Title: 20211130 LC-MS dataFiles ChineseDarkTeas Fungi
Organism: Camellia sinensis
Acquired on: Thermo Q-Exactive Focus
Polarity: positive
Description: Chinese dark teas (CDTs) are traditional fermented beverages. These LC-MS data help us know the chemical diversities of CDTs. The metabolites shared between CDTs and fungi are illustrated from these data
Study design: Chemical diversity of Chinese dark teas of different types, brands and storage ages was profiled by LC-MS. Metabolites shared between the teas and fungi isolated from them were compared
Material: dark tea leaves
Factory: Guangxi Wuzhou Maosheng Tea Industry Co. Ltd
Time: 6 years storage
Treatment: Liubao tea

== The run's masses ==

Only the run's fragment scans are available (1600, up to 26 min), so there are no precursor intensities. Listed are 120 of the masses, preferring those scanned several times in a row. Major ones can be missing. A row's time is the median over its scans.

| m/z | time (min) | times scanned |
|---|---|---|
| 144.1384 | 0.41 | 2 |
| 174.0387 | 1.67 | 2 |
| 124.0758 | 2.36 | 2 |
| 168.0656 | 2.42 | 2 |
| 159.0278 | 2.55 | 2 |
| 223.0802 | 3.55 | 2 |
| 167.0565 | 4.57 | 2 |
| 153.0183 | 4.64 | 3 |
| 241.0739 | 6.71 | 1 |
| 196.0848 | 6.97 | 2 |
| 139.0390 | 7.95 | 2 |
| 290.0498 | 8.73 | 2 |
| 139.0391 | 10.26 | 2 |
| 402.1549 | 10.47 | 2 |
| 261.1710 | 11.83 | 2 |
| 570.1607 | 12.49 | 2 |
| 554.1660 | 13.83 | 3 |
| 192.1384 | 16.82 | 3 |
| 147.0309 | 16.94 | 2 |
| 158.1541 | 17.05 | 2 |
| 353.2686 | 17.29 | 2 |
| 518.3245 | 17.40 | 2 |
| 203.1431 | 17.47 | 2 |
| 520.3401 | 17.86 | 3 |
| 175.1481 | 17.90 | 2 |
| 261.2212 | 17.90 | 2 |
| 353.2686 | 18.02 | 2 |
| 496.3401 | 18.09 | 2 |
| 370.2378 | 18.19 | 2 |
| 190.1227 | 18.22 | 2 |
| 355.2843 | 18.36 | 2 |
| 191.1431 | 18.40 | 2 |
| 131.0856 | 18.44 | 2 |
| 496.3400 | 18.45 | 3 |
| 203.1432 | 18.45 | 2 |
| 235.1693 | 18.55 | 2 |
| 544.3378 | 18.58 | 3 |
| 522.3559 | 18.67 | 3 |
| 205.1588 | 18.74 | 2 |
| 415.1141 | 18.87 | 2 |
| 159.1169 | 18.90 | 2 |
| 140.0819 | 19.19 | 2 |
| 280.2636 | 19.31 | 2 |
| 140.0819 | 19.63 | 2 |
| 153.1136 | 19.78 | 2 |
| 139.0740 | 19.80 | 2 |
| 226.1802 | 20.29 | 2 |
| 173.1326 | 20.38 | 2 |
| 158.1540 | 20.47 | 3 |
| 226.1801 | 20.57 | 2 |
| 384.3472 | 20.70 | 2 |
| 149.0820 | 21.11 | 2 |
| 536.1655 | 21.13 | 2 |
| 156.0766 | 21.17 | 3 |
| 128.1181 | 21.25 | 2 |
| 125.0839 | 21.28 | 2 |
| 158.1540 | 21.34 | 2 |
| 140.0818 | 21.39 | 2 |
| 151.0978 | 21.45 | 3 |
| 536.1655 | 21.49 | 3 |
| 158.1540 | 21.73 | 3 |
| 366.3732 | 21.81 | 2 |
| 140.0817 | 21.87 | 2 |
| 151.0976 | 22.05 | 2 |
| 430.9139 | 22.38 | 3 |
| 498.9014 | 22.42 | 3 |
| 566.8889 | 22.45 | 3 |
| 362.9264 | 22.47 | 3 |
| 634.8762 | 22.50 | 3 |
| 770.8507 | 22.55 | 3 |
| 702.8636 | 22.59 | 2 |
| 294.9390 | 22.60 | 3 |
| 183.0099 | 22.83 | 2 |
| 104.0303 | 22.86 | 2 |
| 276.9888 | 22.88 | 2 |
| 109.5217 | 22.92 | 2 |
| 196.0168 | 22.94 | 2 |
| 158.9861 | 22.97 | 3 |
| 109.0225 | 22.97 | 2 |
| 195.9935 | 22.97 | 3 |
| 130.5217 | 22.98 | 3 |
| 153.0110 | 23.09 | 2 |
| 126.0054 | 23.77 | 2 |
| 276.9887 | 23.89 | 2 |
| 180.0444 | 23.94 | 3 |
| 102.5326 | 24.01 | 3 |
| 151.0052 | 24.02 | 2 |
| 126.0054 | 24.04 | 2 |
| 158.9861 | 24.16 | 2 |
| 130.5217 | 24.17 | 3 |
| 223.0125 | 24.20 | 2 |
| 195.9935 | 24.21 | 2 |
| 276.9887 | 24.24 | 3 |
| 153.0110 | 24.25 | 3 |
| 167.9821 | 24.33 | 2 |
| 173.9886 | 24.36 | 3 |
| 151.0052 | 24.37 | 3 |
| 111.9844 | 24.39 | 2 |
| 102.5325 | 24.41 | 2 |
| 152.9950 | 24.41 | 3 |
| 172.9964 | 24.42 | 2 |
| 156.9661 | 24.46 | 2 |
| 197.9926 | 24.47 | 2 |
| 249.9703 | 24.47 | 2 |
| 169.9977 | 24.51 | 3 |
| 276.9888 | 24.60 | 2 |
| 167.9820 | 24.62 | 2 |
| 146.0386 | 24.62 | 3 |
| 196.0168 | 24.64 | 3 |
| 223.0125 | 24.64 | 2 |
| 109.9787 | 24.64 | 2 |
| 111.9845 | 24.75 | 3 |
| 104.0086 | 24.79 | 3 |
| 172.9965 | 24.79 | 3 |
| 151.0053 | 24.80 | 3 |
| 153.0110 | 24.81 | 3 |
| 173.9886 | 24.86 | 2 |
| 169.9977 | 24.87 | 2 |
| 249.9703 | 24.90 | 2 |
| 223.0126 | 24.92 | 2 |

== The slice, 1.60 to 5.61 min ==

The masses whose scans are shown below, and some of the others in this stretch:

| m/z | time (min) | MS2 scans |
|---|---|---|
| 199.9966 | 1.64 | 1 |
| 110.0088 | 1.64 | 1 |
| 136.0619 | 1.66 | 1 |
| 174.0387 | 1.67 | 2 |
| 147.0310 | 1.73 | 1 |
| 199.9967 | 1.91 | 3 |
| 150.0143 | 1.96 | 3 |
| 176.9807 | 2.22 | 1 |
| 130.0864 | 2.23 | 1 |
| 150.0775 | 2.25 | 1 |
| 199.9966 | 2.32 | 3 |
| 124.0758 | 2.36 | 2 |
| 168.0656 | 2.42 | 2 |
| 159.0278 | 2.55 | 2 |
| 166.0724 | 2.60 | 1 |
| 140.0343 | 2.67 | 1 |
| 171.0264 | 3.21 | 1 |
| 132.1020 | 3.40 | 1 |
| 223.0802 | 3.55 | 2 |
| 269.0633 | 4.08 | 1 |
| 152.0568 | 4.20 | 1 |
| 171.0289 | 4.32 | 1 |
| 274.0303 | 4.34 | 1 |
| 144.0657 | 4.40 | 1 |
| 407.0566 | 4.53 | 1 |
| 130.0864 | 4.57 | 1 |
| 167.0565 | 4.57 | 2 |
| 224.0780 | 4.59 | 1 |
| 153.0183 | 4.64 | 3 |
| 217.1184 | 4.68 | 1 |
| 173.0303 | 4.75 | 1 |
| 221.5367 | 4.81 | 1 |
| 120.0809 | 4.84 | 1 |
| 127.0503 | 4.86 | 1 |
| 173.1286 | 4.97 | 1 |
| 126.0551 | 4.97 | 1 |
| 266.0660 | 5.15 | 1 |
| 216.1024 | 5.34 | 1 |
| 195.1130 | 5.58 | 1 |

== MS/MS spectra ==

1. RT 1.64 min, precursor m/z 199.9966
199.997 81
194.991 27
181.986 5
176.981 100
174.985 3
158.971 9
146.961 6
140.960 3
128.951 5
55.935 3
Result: Reads as inorganic or metal-containing ion.

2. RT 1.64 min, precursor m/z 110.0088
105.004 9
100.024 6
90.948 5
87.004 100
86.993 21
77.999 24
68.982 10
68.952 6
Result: Reads as magnesium adduct ion (MgC3H4NO2+).

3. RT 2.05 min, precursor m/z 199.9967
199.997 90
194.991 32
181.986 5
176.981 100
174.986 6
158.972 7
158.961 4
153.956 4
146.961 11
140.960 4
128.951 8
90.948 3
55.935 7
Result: Reads as inorganic or metal-containing ion.

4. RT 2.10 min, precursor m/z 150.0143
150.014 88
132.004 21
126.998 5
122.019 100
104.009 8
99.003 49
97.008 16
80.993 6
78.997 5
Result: Neutral losses: H2O to 132.004, CO to 122.019.

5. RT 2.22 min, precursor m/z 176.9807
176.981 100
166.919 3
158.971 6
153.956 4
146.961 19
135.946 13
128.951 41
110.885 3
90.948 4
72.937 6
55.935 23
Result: Reads as inorganic or metal-containing ion.

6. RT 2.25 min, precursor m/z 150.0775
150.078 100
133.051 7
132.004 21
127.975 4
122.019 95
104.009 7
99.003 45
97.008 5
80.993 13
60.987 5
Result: Ion formula probably C6H8N5+.

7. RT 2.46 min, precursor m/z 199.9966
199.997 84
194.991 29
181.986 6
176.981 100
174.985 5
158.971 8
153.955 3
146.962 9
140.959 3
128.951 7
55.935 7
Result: Reads as inorganic or metal-containing ion.

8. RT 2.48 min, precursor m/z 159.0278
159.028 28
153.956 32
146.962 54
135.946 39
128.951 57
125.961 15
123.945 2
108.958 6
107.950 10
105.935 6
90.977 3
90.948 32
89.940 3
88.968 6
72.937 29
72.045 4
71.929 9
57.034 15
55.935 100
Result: Reads as inorganic or metal-containing ion.

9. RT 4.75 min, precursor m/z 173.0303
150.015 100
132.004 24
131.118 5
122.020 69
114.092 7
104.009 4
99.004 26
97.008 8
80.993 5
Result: No confident match or formula.

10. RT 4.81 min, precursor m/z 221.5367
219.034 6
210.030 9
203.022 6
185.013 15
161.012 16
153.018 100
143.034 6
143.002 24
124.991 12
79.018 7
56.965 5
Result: No confident match or formula.

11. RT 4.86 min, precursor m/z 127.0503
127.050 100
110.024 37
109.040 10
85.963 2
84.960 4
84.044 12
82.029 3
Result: Likely Thymine, Cc1cnc(O)nc1O or a close isomer (C5H6N2O2, [M+H]+).
Assigned peaks: 82.029 = C4H4NO+ loss of CH3NO | 84.044 = C4H6NO+ loss of HNCO | 109.040 = C5H5N2O+ loss of H2O | 110.024 = C5H4NO2+ loss of NH3 | 127.050 = precursor
Candidates for C5H6N2O2 [M+H]+, with the chance of each: Thymine, Cc1cnc(O)nc1O, p=0.42 | other, p=0.58

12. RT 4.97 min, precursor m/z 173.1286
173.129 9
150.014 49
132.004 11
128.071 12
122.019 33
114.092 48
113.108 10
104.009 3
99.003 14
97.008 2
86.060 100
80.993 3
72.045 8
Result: [M+H]+ of C8H16N2O2; best candidate, uncertain: 4-acetamido-N,N-dimethylbutanamide, CC(=O)NCCCC(=O)N(C)C.
Assigned peaks: 72.045 = C3H6NO+ | 86.060 = C4H8NO+ loss of C4H9NO | 113.108 = C6H13N2+ loss of C2H4O2 | 114.092 = C6H12NO+ loss of C2H5NO | 128.071 = C6H10NO2+ loss of C2H7N | 173.129 = precursor
Candidates for C8H16N2O2 [M+H]+, with the chance of each: 4-acetamido-N,N-dimethylbutanamide, CC(=O)NCCCC(=O)N(C)C, p=0.50 | CCNC(=O)CCCNC(C)=O (in silico), p=0.08 | other, p=0.42

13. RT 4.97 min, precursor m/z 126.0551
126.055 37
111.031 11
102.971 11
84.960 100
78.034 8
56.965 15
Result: C6H8NO2+; most likely C6H7NO2 as [M+H]+. No structure assigned. Much of the strong signal is not assigned to this ion.

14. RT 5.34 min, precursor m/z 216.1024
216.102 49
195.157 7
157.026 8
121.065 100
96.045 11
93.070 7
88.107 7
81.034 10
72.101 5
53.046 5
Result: C13H14NO2+; most likely C13H13NO2 as [M+H]+. No structure assigned.
Assigned peaks: 81.034 = C5H5O+ | 93.070 = C7H9+ | 96.045 = C5H6NO+ | 121.065 = C8H9O+ loss of C5H5NO | 216.102 = precursor

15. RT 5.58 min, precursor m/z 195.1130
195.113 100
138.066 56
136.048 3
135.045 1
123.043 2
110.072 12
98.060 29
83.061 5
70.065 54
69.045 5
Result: The ion is C10H15N2O2+. Class: Carboxylic acids and derivatives.
Assigned peaks: 69.045 = C3H5N2+ | 70.065 = C4H8N+ | 83.061 = C4H7N2+ | 98.060 = C5H8NO+ loss of C5H7NO | 195.113 = precursor

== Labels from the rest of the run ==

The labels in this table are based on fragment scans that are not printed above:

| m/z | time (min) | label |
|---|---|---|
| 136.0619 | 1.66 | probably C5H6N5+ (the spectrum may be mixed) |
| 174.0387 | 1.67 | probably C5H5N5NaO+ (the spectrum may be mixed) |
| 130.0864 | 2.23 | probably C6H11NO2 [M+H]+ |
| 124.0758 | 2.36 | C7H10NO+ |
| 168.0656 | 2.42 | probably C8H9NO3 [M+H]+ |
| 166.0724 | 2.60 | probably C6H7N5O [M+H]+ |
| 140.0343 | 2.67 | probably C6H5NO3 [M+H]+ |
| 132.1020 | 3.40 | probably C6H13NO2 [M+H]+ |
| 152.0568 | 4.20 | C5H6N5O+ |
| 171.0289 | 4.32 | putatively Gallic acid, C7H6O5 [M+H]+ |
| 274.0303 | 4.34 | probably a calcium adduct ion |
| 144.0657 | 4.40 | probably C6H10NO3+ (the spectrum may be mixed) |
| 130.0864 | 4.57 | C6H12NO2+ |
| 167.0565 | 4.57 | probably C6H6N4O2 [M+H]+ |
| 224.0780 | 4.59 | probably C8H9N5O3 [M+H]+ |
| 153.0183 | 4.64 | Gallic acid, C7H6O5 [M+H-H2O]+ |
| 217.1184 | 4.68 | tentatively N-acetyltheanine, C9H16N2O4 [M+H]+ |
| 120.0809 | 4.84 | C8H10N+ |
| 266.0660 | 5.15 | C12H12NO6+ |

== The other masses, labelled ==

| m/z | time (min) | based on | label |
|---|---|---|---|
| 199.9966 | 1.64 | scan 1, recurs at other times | probably an inorganic or metal-containing ion (perhaps background, or a peak's tail) |
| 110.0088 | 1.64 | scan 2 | probably a magnesium adduct ion |
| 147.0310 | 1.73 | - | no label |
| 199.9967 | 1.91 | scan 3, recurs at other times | probably an inorganic or metal-containing ion (perhaps background, or a peak's tail) |
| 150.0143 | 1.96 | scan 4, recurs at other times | no label (perhaps background, or a peak's tail) |
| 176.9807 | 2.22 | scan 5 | probably an inorganic or metal-containing ion |
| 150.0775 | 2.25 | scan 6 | tentatively C6H8N5+ |
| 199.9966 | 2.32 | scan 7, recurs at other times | probably an inorganic or metal-containing ion (perhaps background, or a peak's tail) |
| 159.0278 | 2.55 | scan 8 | probably an inorganic or metal-containing ion |
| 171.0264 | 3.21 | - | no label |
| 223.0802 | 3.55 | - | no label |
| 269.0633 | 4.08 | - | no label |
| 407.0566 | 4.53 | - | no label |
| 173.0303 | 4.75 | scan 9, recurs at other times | no label (perhaps background, or a peak's tail) |
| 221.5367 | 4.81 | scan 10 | no label |
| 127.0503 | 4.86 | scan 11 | likely Thymine or an isomer, C5H6N2O2 [M+H]+ |
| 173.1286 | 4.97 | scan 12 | tentatively 4-acetamido-N,N-dimethylbutanamide, C8H16N2O2 [M+H]+ |
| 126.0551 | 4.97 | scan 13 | probably C6H7NO2 [M+H]+ (the spectrum may be mixed) |
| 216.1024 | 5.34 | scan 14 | probably C13H13NO2 [M+H]+ |
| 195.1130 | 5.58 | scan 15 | C10H15N2O2+ |